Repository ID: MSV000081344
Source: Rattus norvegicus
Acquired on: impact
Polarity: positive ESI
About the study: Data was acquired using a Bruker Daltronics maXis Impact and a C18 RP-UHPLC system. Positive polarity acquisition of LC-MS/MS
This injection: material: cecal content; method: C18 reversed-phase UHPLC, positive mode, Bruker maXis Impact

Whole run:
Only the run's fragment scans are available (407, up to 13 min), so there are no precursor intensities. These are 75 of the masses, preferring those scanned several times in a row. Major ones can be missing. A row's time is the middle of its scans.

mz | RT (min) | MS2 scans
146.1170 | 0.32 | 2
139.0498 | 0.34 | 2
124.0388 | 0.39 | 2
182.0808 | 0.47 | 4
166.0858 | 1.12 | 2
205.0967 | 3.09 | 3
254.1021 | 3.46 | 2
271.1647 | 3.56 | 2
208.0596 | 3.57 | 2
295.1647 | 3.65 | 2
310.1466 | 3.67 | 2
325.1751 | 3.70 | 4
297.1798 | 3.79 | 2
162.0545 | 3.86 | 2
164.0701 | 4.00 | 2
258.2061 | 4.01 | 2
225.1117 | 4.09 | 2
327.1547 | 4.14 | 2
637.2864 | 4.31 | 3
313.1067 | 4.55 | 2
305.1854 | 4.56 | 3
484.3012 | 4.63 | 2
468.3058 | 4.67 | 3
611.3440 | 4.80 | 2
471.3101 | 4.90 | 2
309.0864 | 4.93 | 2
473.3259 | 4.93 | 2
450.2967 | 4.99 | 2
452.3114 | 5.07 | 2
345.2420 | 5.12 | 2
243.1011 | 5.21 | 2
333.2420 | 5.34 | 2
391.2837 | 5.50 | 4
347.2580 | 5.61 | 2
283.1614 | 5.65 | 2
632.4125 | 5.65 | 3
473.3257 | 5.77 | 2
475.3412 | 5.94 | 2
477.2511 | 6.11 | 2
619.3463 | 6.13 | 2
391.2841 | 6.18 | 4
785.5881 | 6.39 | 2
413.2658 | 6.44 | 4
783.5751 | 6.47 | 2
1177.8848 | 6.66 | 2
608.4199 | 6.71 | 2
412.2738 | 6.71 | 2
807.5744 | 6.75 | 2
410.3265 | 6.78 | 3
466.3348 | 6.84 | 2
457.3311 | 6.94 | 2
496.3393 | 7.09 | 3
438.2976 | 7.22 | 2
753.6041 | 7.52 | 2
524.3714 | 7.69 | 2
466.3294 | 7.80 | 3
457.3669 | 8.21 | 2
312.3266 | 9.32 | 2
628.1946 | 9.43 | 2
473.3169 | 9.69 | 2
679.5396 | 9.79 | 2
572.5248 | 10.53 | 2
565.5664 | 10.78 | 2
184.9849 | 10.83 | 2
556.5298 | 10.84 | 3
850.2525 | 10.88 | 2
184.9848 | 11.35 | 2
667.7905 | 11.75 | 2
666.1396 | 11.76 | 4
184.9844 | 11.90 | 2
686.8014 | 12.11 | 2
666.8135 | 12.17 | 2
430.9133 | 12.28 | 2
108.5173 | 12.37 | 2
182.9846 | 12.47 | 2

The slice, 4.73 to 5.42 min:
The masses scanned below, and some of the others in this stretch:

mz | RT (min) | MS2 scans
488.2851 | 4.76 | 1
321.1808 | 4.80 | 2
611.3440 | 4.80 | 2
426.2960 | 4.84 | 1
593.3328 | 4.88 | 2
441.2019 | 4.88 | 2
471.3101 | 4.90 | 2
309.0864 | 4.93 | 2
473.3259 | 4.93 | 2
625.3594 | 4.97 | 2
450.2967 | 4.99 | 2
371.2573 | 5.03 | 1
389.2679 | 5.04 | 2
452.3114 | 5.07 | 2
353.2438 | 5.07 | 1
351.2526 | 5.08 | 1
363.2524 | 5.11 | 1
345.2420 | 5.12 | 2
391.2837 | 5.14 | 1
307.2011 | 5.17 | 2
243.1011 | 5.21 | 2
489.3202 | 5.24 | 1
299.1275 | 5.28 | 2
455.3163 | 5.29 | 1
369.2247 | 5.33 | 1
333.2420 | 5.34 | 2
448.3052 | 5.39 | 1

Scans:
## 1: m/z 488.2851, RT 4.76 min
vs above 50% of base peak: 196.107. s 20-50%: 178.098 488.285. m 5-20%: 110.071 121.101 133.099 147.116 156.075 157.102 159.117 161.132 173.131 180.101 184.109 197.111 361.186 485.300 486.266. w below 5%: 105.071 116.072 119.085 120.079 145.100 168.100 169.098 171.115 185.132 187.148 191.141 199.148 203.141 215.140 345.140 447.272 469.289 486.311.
Low-mass fragments fit 173.131 C13H17+, 161.132 C12H17+, 156.075 C6H10N3O2+, 147.116 C11H15+, 121.101 C9H13+, 110.071 C5H8N3+.

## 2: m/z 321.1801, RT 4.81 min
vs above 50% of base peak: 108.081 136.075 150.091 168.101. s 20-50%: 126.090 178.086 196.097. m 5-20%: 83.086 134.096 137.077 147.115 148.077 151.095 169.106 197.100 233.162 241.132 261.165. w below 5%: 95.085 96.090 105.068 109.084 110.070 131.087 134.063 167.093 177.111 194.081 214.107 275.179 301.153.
C17H25N2O4+; most likely C17H24N2O4 as [M+H]+. No structure assigned. (p = 0.88).
Annotated peaks: 83.086: C6H11+; 95.085: C7H11+; 108.081: C7H10N+; 126.090: C7H12NO+; 134.096: C9H12N+; 136.075: C8H10NO+; 150.091: C9H12NO+; 168.101: C9H14NO2+; 178.086: C10H12NO2+; 194.081: C10H12NO3+; 196.097: C10H14NO3+; 241.132: C15H17N2O+

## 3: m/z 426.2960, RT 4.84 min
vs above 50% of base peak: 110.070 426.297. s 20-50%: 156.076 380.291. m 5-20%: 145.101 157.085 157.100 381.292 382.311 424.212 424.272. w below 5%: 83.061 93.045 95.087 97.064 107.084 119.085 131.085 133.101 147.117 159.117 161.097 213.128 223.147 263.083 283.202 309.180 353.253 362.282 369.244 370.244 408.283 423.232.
Best ion formula, uncertain: C22H40N3O5+. (p = 0.56).
Annotated peaks: 83.061: C4H7N2+; 93.045: C5H5N2+; 97.064: C6H9O+; 107.084: C8H11+; 110.070: C5H8N3+; 119.085: C9H11+; 131.085: C10H11+; 133.101: C10H13+; 145.101: C11H13+; 156.076: C6H10N3O2+; 157.085: C8H13O3+; 157.100: C12H13+; 159.117: C12H15+; 213.128: C15H17O+; 223.147: C17H19+; 309.180: C16H25N2O4+; 380.291: C21H38N3O3+ loss of CH2O2; 408.283: C22H38N3O4+ loss of H2O; 426.297: C22H40N3O5+ (precursor)

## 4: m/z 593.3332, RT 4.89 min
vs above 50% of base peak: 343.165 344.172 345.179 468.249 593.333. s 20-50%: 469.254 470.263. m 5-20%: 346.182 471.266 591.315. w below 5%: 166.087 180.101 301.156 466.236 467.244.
C33H45N4O6+; most likely C33H44N4O6 as [M+H]+. No structure assigned. (p = 0.87). Class: Tetrapyrroles and derivatives.
Annotated peaks: 343.165: C19H23N2O4+; 344.172: C19H24N2O4+•; 345.179: C19H25N2O4+; 470.263: C26H36N3O5+; 593.333: C33H45N4O6+ (precursor)
Chance of each structure for C33H44N4O6 [M+H]+: CCC1=C(C)C(=O)NC1CC1=NC(=Cc2[nH]c(CC3NC(=O)C(CC)C3C)c(C)c2CCC(=O)O)C(CCC(=O)O)=C1C (in silico) (12%); CCC=C(C)C(Cc1[nH]c(C=C2N=C(CC3NC(=O)C(C)=C3CC)C(C)=C2CCC(=O)O)c(CCC(=O)O)c1C)NC=O (4%); none of these (84%)

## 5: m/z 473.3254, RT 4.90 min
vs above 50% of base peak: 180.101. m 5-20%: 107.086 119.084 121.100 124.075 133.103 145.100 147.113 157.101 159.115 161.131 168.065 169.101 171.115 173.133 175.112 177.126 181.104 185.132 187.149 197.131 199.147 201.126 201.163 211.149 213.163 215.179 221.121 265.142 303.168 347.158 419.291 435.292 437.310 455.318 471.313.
Best ion formula, uncertain: C29H45O5+. Some main peaks are unassigned, so the spectrum may be mixed.

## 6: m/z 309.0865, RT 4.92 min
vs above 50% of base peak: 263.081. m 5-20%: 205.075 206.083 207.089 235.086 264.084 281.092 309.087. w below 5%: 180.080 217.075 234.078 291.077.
[M+H]+ of C17H12N2O4, probably Flazin, O=C(O)c1cc2c([nH]c3ccccc32)c(-c2ccc(CO)o2)n1. (p = 0.81). Class: Harmala alkaloids.
Annotated peaks: 205.075: C14H9N2+; 206.083: C14H10N2+•; 235.086: C15H11N2O+ loss of C2H2O3; 263.081: C16H11N2O2+ loss of CH2O2; 281.092: C16H13N2O3+ loss of CO; 309.087: C17H13N2O4+ (precursor)
Chance of each structure for C17H12N2O4 [M+H]+: Flazin, O=C(O)c1cc2c([nH]c3ccccc32)c(-c2ccc(CO)o2)n1 (81%); none of these (19%)

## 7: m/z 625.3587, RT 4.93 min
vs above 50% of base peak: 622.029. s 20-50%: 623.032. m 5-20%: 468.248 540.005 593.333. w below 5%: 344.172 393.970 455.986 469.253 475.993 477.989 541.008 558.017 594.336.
Composition C34H49N4O7+; not identified further. A better scan would help confirm this. Some main peaks are unassigned, so the spectrum may be mixed.

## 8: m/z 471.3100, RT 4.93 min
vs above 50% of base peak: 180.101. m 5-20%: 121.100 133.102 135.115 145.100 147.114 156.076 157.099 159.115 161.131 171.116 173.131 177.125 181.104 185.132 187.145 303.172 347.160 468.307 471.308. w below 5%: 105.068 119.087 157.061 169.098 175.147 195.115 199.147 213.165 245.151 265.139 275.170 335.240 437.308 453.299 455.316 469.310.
Low-mass fragments fit 173.131 C13H17+, 171.116 C13H15+, 156.076 C6H10N3O2+, 135.115 C10H15+, 133.102 C10H13+, 121.100 C9H13+.

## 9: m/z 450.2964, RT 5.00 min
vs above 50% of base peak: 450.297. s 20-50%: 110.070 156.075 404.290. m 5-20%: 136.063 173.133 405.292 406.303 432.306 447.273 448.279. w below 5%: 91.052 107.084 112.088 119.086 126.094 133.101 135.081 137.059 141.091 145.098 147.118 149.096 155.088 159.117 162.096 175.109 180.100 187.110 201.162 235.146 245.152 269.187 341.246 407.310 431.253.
Best ion formula, uncertain: C24H40N3O5+. A better scan would help confirm this. (p = 0.79).
Annotated peaks: 107.084: C8H11+; 110.070: C5H8N3+; 119.086: C9H11+; 133.101: C10H13+; 136.063: C7H8N2O+•; 137.059: C8H9O2+; 141.091: C8H13O2+; 149.096: C10H13O+; 156.075: C6H10N3O2+; 180.100: C10H14NO2+; 187.110: C13H15O+; 201.162: C15H21+; 235.146: C18H19+; 341.246: C23H33O2+; 404.290: C23H38N3O3+ loss of CH2O2; 406.303: C23H40N3O3+ loss of CO2; 450.297: C24H40N3O5+ (precursor)

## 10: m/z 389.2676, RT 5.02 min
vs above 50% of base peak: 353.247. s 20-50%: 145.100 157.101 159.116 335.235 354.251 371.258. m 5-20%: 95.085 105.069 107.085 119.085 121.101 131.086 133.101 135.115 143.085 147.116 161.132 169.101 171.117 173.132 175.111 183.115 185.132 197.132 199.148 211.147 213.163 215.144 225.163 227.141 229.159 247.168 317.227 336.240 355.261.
[M+H-H2O]+ of C24H38O5; best candidate, uncertain: 7-Ketodeoxycholic acid, CC(CCC(=O)O)C1CCC2C3C(=O)CC4CC(O)CCC4(C)C3CC(O)C12C. (p = 0.65). Class: Steroids and steroid derivatives.
Annotated peaks: 95.085: C7H11+; 105.069: C8H9+; 107.085: C8H11+; 119.085: C9H11+; 121.101: C9H13+; 131.086: C10H11+; 133.101: C10H13+; 135.115: C10H15+; 143.085: C11H11+; 145.100: C11H13+; 147.116: C11H15+; 157.101: C12H13+; 159.116: C12H15+; 161.132: C12H17+; 169.101: C13H13+; 171.117: C13H15+; 173.132: C13H17+; 175.111: C12H15O+; 183.115: C14H15+; 185.132: C14H17+; 197.132: C15H17+; 199.148: C15H19+; 211.147: C16H19+; 213.163: C16H21+; 225.163: C17H21+; 227.141: C16H19O+; 229.159: C16H21O+; 247.168: C16H23O2+; 335.235: C24H31O+ loss of 3 H2O; 353.247: C24H33O2+ loss of 2 H2O; 371.258: C24H35O3+ loss of H2O
Chance of each structure: 7-Ketodeoxycholic acid, CC(CCC(=O)O)C1CCC2C3C(=O)CC4CC(O)CCC4(C)C3CC(O)C12C as [M+H-H2O]+ (65%); 3,12-Diketocholanic acid, CC(CCC(=O)O)C1CCC2C3CCC4CC(=O)CCC4(C)C3CC(=O)C12C as [M+H]+ (8%); none of these (27%)

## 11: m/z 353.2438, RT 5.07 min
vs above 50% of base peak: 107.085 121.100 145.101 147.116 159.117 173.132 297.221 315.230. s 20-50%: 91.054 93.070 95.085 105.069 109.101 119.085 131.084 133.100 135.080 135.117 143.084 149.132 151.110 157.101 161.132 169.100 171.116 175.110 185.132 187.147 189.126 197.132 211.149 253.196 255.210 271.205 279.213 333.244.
Low-mass fragments fit 173.132 C13H17+, 171.116 C13H15+, 161.132 C12H17+, 157.101 C12H13+, 149.132 C11H17+, 147.116 C11H15+, 145.101 C11H13+, 143.084 C11H11+, 135.117 C10H15+, 135.080 C9H11O+, 133.100 C10H13+, 121.100 C9H13+, 119.085 C9H11+, 109.101 C8H13+, 107.085 C8H11+, 105.069 C8H9+, 95.085 C7H11+, 93.070 C7H9+, 91.054 C7H7+. Commonly read as 91.054 (benzyl or tropylium), though other structures fit.

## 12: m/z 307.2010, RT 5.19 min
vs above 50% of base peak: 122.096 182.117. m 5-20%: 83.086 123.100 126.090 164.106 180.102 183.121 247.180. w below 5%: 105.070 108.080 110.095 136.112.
Best ion formula, uncertain: C17H27N2O3+. (p = 0.51).
Annotated peaks: 83.086: C6H11+; 122.096: C8H12N+; 126.090: C7H12NO+; 136.112: C9H14N+; 164.106: C10H14NO+; 180.102: C10H14NO2+; 182.117: C10H16NO2+; 247.180: C15H23N2O+ loss of C2H4O2

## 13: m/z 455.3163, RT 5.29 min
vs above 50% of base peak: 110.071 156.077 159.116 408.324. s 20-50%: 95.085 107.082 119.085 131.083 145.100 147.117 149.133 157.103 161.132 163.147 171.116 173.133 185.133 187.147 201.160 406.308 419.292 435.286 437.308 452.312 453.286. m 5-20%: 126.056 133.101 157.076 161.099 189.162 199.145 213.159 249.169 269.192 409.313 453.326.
Best ion formula, uncertain: C29H43O4+.

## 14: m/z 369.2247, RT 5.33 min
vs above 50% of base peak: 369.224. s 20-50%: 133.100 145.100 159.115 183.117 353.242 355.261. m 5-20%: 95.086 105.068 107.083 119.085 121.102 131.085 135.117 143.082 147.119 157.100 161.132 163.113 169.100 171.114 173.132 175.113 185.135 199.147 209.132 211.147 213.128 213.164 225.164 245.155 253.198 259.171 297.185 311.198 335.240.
C18H34NaO6+; most likely C18H34O6 as [M+Na]+. No structure assigned. Another ion of the same compound would help confirm this. (p = 0.77).
Annotated peaks: 95.086: C7H11+; 119.085: C9H11+; 131.085: C10H11+; 133.100: C10H13+; 135.117: C10H15+; 145.100: C11H13+; 157.100: C12H13+; 161.132: C12H17+; 169.100: C13H13+; 173.132: C13H17+; 183.117: C14H15+; 199.147: C15H19+; 211.147: C16H19+; 213.128: C15H17O+; 213.164: C16H21+; 225.164: C17H21+; 369.224: C18H34NaO6+ (precursor)

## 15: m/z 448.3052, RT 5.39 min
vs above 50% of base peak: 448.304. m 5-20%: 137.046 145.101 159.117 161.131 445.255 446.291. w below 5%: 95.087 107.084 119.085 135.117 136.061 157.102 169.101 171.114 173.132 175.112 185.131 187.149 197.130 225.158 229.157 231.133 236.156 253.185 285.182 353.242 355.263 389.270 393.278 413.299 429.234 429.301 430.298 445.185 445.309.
Best ion formula, uncertain: C26H42NO5+.

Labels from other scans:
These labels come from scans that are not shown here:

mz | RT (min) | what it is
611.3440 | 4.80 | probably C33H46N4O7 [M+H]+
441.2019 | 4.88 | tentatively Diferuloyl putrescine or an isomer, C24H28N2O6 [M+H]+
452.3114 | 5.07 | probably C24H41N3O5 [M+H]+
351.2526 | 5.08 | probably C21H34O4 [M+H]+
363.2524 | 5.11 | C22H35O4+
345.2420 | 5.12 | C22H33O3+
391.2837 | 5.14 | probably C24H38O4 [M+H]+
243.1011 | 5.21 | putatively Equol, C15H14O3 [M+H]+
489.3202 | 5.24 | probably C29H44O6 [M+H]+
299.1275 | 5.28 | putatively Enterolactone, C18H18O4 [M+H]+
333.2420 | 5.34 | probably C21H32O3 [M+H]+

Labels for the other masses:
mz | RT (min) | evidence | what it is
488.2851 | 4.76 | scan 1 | not assigned
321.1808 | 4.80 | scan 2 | probably C17H24N2O4 [M+H]+
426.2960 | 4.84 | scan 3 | tentatively C22H40N3O5+
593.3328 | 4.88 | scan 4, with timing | probably [M+H-H2O]+ of the molecule that gives 611.3440 (C33H46N4O7)
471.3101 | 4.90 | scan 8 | not assigned
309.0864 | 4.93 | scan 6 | likely Flazin, C17H12N2O4 [M+H]+
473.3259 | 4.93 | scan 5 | tentatively C29H45O5+ (the spectrum may be mixed)
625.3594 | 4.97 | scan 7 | probably C34H49N4O7+ (the spectrum may be mixed)
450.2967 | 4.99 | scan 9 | tentatively C24H40N3O5+
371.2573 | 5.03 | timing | probably [M+H-2H2O]+ of the molecule that gives 389.2679 (tentatively 7-Ketodeoxycholic acid)
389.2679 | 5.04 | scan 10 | tentatively 7-Ketodeoxycholic acid, C24H38O5 [M+H-H2O]+
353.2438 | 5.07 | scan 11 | not assigned
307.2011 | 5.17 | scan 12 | tentatively C17H27N2O3+
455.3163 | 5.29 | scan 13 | tentatively C29H43O4+
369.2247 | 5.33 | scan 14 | probably C18H34O6 [M+Na]+
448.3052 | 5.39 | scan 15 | tentatively C26H42NO5+

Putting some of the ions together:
- At 4.80 min, 2 masses probably come from one molecule, C33H46N4O7: 611.3440 [M+H]+ and 593.3328 [M+H-H2O]+.
- At 5.04 min, 2 masses probably come from one molecule, tentatively 7-Ketodeoxycholic acid (C24H38O5): 389.2679 [M+H-H2O]+ and 371.2573 [M+H-2H2O]+.